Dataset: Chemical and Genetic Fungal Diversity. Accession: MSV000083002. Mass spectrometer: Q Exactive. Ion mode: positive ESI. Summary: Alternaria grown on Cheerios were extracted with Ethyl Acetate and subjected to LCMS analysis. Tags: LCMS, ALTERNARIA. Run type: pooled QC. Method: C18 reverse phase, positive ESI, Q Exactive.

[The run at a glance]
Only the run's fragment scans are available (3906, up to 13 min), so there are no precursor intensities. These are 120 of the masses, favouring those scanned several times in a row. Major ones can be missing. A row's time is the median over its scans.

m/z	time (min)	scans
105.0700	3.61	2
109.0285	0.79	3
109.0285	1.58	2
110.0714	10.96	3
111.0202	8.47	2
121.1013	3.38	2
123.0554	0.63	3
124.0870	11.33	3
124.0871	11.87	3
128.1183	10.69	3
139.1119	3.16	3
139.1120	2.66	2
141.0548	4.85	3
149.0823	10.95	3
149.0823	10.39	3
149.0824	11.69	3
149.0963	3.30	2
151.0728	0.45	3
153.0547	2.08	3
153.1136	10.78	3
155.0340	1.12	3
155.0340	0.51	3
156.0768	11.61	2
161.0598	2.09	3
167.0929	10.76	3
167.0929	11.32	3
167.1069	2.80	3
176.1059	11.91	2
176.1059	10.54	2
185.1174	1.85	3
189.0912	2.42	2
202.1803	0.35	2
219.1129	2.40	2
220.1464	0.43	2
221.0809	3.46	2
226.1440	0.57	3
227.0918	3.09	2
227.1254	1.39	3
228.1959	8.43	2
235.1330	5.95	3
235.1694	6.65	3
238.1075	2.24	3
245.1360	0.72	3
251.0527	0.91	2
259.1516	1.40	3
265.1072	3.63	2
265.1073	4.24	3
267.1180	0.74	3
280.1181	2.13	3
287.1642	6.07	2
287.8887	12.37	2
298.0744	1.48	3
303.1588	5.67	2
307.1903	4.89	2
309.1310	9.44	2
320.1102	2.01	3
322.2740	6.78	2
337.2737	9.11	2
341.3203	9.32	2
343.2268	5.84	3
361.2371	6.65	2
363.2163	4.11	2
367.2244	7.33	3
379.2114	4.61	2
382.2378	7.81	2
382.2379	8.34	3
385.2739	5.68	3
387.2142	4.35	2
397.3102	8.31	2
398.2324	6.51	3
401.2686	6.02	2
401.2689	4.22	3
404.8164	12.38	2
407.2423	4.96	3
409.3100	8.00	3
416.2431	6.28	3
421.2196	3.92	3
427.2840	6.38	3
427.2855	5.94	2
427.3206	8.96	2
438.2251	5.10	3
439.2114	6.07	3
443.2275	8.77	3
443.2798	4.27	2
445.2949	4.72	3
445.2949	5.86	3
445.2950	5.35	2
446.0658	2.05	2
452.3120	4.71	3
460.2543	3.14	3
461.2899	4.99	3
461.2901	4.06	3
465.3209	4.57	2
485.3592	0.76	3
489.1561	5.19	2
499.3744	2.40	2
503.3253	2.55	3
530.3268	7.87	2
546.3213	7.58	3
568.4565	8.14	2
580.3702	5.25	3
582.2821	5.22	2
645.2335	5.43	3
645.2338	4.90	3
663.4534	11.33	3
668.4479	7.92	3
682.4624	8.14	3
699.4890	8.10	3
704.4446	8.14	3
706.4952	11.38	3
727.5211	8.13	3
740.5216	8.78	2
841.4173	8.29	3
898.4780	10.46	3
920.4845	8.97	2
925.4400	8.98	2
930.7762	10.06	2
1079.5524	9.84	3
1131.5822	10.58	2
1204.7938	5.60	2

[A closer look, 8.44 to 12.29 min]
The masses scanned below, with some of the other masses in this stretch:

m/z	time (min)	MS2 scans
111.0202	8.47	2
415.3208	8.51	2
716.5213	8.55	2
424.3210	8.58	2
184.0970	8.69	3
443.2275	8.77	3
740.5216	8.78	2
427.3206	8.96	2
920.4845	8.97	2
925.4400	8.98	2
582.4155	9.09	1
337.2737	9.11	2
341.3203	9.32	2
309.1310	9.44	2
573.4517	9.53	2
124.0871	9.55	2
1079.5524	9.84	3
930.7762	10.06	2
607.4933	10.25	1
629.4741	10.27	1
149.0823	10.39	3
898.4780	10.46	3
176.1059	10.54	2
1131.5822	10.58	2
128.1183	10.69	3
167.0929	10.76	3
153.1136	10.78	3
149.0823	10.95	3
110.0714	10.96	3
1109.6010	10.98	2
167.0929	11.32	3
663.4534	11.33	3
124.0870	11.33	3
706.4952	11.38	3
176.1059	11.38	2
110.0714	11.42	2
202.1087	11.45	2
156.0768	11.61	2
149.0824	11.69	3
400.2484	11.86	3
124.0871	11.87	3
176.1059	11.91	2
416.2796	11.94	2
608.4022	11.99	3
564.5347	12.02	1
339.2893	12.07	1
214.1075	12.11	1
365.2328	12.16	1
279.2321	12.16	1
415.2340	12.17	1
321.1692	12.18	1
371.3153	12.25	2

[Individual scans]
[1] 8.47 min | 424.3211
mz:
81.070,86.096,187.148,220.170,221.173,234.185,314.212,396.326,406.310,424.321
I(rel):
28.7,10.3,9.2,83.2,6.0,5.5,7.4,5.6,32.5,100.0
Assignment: Ion formula C28H42NO2+; adduct and structure open. Confidence 0.93.
Assigned peaks: m/z 81.070 C6H9+; m/z 86.096 C5H12N+; m/z 187.148 C14H19+; m/z 220.170 C14H22NO+; m/z 234.185 C15H24NO+; m/z 314.212 C20H28NO2+; m/z 396.326 C27H42NO+ (loss of CO); m/z 406.310 C28H40NO+ (loss of H2O); m/z 424.321 C28H42NO2+ (precursor)

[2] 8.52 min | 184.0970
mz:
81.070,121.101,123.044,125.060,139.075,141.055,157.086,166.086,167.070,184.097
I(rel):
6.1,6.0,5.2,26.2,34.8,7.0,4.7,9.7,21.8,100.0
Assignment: Likely formula C9H13NO3 ([M+H]+, ion C9H14NO3+). Confidence 0.92.
Ranked candidates for C9H13NO3 [M+H]+: 0.20 3-Aipta, CC(=O)C1=C(O)C(C(C)C)NC1=O; 0.80 something else
Assigned peaks: m/z 81.070 C6H9+; m/z 123.044 C7H7O2+ (loss of C2H7NO); m/z 125.060 C7H9O2+ (loss of C2H5NO); m/z 139.075 C8H11O2+ (loss of CH3NO); m/z 141.055 C7H9O3+ (loss of C2H5N); m/z 157.086 C8H13O3+ (loss of HCN); m/z 166.086 C9H12NO2+ (loss of H2O); m/z 167.070 C9H11O3+ (loss of NH3); m/z 184.097 C9H14NO3+ (precursor)

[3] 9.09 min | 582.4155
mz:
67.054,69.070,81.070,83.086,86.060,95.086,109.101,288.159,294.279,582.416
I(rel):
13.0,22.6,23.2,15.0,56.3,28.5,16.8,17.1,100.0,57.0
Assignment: Tentative composition C36H56NO5+. Confidence 0.59.
Assigned peaks: m/z 67.054 C5H7+; m/z 69.070 C5H9+; m/z 81.070 C6H9+; m/z 83.086 C6H11+; m/z 86.060 C4H8NO+; m/z 95.086 C7H11+; m/z 109.101 C8H13+; m/z 288.159 C17H22NO3+; m/z 294.279 C19H36NO+; m/z 582.416 C36H56NO5+ (precursor)

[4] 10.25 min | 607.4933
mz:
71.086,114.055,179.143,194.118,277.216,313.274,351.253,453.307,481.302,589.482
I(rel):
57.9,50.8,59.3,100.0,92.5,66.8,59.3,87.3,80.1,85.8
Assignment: Ion formula C37H67O6+; adduct and structure open. Confidence 0.99.
Assigned peaks: m/z 71.086 C5H11+; m/z 179.143 C12H19O+; m/z 277.216 C18H29O2+; m/z 313.274 C19H37O3+; m/z 351.253 C21H35O4+; m/z 589.482 C37H65O5+ (loss of H2O)

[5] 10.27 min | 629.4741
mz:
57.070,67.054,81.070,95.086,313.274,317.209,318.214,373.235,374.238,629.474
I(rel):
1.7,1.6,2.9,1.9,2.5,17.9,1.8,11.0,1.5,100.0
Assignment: Tentative composition C37H66NaO6+.
Assigned peaks: m/z 57.070 C4H9+; m/z 67.054 C5H7+; m/z 81.070 C6H9+; m/z 95.086 C7H11+; m/z 313.274 C19H37O3+; m/z 317.209 C18H30NaO3+; m/z 373.235 C21H34NaO4+; m/z 629.474 C37H66NaO6+ (precursor)

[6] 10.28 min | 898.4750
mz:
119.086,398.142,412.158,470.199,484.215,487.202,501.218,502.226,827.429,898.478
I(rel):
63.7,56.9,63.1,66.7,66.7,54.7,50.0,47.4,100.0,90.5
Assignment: Low-mass fragments fit 119.086 C9H11+.

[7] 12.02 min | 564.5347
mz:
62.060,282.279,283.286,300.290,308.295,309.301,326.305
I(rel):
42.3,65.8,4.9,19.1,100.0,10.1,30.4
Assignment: Likely formula C36H69NO3 ([M+H]+, ion C36H70NO3+). Confidence 0.92. Likely class: Fatty Acyls.
Ranked candidates for C36H69NO3 [M+H]+: 0.19 N-hexadecanoyl-N-(2-hydroxyethyl)octadec-9-enamide, CCCCCCCCC=CCCCCCCCC(=O)N(CCO)C(=O)CCCCCCCCCCCCCCC; 0.10 CCCCCCCCC=CCCCCCCCC(=O)NCCOC(=O)CCCCCCCCCCCCCCC (in silico); 0.07 CCCCCCCCC=CCCCCCCCC(=O)OCCNC(=O)CCCCCCCCCCCCCCC (in silico); 0.64 something else
Assigned peaks: m/z 62.060 C2H8NO+; m/z 282.279 C18H36NO+; m/z 300.290 C18H38NO2+; m/z 308.295 C20H38NO+; m/z 326.305 C20H40NO2+

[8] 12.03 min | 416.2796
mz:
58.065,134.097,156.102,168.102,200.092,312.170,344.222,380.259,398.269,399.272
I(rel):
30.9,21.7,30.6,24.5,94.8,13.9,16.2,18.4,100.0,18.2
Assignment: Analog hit: a known compound | CCC(C)c1c(O)c(C(=O)C2C3C(C)CC(C)CC3C=CC2C2(C)OC2C)c(O)n1C | [M+H]+ | delta -14.0157 | -CH2. Formula C25H37NO4, [M+H]+. The formula is firmer than the structure.
Assigned peaks: m/z 156.102 C8H14NO2+; m/z 168.102 C9H14NO2+; m/z 200.092 C9H14NO4+; m/z 344.222 C21H30NO3+ (loss of C4H8O); m/z 380.259 C25H34NO2+ (loss of 2 H2O); m/z 398.269 C25H36NO3+ (loss of H2O)

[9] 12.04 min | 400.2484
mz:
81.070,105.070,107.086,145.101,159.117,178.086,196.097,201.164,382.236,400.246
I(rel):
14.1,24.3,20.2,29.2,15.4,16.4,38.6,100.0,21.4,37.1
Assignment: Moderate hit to Altersetin, OC1=NC(C(C)O)C(=O)C1=C(O)C1(C)C(C=CC=CC)C=CC2CC(C)CCC21; C24H33NO4 as [M+H]+. The formula is firmer than the structure. The isomer CC=CC=CC1C=CC2CC(C)CCC2C1(C)C(=O)c1c(O)[nH]c(C(C)O)c1O fits about as well.
Assigned peaks: m/z 81.070 C6H9+; m/z 105.070 C8H9+; m/z 107.086 C8H11+; m/z 145.101 C11H13+; m/z 159.117 C12H15+; m/z 178.086 C10H12NO2+; m/z 196.097 C10H14NO3+; m/z 201.164 C15H21+; m/z 400.246 C24H34NO4+ (precursor)

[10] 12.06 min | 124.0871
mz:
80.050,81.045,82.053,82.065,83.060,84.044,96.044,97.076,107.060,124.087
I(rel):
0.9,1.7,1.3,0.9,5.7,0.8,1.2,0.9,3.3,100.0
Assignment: Ion formula C6H10N3+; adduct and structure open. Confidence 1.00.
Assigned peaks: m/z 80.050 C5H6N+ (loss of CH4N2); m/z 81.045 C4H5N2+ (loss of C2H5N); m/z 82.065 C5H8N+ (loss of CH2N2); m/z 83.060 C4H7N2+ (loss of C2H3N); m/z 97.076 C5H9N2+ (loss of HCN); m/z 107.060 C6H7N2+ (loss of NH3); m/z 124.087 C6H10N3+ (precursor)

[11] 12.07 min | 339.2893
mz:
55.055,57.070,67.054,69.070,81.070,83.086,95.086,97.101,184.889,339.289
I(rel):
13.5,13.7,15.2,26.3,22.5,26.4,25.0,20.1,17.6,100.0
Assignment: Ion formula C21H39O3+; adduct and structure open. Confidence 1.00. Likely class: Glycerolipids.
Assigned peaks: m/z 55.055 C4H7+; m/z 57.070 C4H9+; m/z 67.054 C5H7+; m/z 69.070 C5H9+; m/z 81.070 C6H9+; m/z 83.086 C6H11+; m/z 95.086 C7H11+; m/z 97.101 C7H13+; m/z 339.289 C21H39O3+ (precursor)

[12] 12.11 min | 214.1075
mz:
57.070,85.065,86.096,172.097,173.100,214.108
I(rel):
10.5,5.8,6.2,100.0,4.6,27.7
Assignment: Likely formula C10H15NO4 ([M+H]+, ion C10H16NO4+). Confidence 0.72.
Assigned peaks: m/z 57.070 C4H9+; m/z 85.065 C5H9O+; m/z 86.096 C5H12N+; m/z 172.097 C8H14NO3+ (loss of C2H2O); m/z 214.108 C10H16NO4+ (precursor)

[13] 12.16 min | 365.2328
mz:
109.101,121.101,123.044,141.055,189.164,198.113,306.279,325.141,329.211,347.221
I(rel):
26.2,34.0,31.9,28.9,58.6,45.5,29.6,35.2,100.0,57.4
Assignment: Ion formula C21H33O5+; adduct and structure open. Confidence 1.00.
Assigned peaks: m/z 109.101 C8H13+; m/z 121.101 C9H13+; m/z 123.044 C7H7O2+; m/z 141.055 C7H9O3+; m/z 189.164 C14H21+; m/z 329.211 C21H29O3+ (loss of 2 H2O); m/z 347.221 C21H31O4+ (loss of H2O)

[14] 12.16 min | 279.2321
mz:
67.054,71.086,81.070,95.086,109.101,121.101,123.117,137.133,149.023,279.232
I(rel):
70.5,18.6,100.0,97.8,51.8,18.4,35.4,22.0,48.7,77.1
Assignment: Ion formula C18H31O2+; adduct and structure open. Confidence 1.00.
Assigned peaks: m/z 67.054 C5H7+; m/z 71.086 C5H11+; m/z 81.070 C6H9+; m/z 95.086 C7H11+; m/z 109.101 C8H13+; m/z 121.101 C9H13+; m/z 123.117 C9H15+; m/z 137.133 C10H17+; m/z 279.232 C18H31O2+ (precursor)

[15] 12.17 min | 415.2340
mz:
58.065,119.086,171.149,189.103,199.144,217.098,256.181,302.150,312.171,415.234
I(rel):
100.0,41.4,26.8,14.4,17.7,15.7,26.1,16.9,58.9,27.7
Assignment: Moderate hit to Tentoxin, CC(C)CC1NC(=O)C(C)N(C)C(=O)CNC(=O)C(=Cc2ccccc2)N(C)C1=O; C22H30N4O4 as [M+H]+. The formula is firmer than the structure.
Assigned peaks: m/z 58.065 C3H8N+; m/z 171.149 C9H19N2O+; m/z 189.103 C11H13N2O+; m/z 199.144 C10H19N2O2+; m/z 217.098 C12H13N2O2+; m/z 256.181 C16H22N3+; m/z 302.150 C16H20N3O3+; m/z 312.171 C18H22N3O2+; m/z 415.234 C22H31N4O4+ (precursor)

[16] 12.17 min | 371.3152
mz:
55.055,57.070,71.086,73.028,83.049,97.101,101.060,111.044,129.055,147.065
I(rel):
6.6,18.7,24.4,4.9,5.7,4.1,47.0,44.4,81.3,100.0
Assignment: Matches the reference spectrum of Di(2-ethylhexyl) adipate. Formula C22H42O4, ion [M+H]+, structure C(OC(=O)CCCCC(=O)OCC(CC)CCCC)C(CC)CCCC. Compound class: Lipids and lipid-like molecules > Fatty Acyls.
Assigned peaks: m/z 55.055 C4H7+; m/z 57.070 C4H9+; m/z 71.086 C5H11+; m/z 101.060 C5H9O2+; m/z 111.044 C6H7O2+; m/z 129.055 C6H9O3+; m/z 147.065 C6H11O4+

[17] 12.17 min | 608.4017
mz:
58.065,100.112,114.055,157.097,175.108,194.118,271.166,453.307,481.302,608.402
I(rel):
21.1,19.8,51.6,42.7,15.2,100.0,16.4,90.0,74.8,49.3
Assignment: Likely formula C31H53N5O7 ([M+H]+, ion C31H54N5O7+). Confidence 1.00. Likely class: Peptidomimetics.
Ranked candidates for C31H53N5O7 [M+H]+: 0.07 CCC(C)C1NC(=O)C2CCCN2C(=O)C(C(C)CC)OC(=O)CCNC(=O)C(C)N(C)C(=O)C(C(C)CC)N(C)C1=O; 0.06 CCC(C)C1N=C(O)C2CCCN2C(=O)C(CC(C)C)OC(=O)CCN=C(O)C(C)N(C)C(=O)C(C(C)CC)N(C)C1=O; 0.87 something else
Assigned peaks: m/z 58.065 C3H8N+; m/z 100.112 C6H14N+; m/z 114.055 C5H8NO2+; m/z 157.097 C7H13N2O2+; m/z 175.108 C7H15N2O3+; m/z 194.118 C11H16NO2+; m/z 271.166 C13H23N2O4+; m/z 453.307 C23H41N4O5+; m/z 481.302 C24H41N4O6+; m/z 608.402 C31H54N5O7+ (precursor)

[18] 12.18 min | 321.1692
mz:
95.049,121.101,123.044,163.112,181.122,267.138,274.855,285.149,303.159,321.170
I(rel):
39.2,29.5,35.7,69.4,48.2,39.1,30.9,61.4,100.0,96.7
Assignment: Likely formula C18H24O5 ([M+H]+, ion C18H25O5+). Confidence 0.87.
Assigned peaks: m/z 95.049 C6H7O+; m/z 121.101 C9H13+; m/z 123.044 C7H7O2+; m/z 163.112 C11H15O+; m/z 181.122 C11H17O2+; m/z 267.138 C18H19O2+ (loss of 3 H2O); m/z 285.149 C18H21O3+ (loss of 2 H2O); m/z 303.159 C18H23O4+ (loss of H2O); m/z 321.170 C18H25O5+ (precursor)

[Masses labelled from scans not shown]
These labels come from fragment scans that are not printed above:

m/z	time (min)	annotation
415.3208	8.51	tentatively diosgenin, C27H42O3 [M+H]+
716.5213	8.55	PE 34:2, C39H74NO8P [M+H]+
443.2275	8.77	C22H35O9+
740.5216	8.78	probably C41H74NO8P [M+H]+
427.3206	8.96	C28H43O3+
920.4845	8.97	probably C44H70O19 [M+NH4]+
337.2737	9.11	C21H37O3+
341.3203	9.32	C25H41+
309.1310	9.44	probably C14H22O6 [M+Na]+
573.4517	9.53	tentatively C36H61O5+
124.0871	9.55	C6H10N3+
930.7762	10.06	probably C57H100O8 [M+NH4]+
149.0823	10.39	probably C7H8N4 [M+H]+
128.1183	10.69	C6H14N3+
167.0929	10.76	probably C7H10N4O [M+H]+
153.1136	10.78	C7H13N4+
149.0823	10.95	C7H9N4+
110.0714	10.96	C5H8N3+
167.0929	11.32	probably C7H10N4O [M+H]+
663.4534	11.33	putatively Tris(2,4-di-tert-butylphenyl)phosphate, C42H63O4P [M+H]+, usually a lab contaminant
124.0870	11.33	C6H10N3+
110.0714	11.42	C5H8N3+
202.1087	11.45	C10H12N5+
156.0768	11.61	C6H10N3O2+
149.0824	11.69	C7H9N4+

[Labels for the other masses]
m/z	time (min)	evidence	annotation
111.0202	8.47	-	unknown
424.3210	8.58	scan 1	C28H42NO2+
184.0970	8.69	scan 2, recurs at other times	probably C9H13NO3 [M+H]+ (perhaps background, or a peak's tail)
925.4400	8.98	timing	probably [M+Na]+ of the molecule that gives 920.4845 (C44H70O19)
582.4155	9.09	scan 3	tentatively C36H56NO5+
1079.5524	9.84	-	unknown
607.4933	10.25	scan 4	C37H67O6+
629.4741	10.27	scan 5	tentatively C37H66NaO6+
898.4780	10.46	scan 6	unknown
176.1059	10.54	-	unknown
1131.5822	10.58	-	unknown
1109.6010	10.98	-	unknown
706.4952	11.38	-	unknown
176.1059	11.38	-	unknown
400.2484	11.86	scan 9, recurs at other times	tentatively Altersetin or an isomer, C24H33NO4 [M+H]+ (perhaps background, or a peak's tail)
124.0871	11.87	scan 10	C6H10N3+
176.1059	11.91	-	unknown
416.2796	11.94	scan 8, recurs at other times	probably C25H37NO4 [M+H]+ (perhaps background, or a peak's tail)
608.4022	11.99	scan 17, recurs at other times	probably C31H53N5O7 [M+H]+ (perhaps background, or a peak's tail)
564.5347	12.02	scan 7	probably C36H69NO3 [M+H]+
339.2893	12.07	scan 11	C21H39O3+
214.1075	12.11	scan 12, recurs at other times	probably C10H15NO4 [M+H]+ (perhaps background, or a peak's tail)
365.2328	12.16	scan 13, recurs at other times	C21H33O5+ (perhaps background, or a peak's tail)
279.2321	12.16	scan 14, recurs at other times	C18H31O2+ (perhaps background, or a peak's tail)
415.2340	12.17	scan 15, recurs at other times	tentatively Tentoxin or an isomer, C22H30N4O4 [M+H]+ (perhaps background, or a peak's tail)
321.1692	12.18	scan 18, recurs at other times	probably C18H24O5 [M+H]+ (perhaps background, or a peak's tail)
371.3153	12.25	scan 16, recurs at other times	putatively Di(2-ethylhexyl) adipate, C22H42O4 [M+H]+, usually a lab contaminant (perhaps background, or a peak's tail)

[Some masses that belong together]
- At 8.97 min, 2 masses probably come from one molecule, C44H70O19: 920.4845 [M+NH4]+ and 925.4400 [M+Na]+.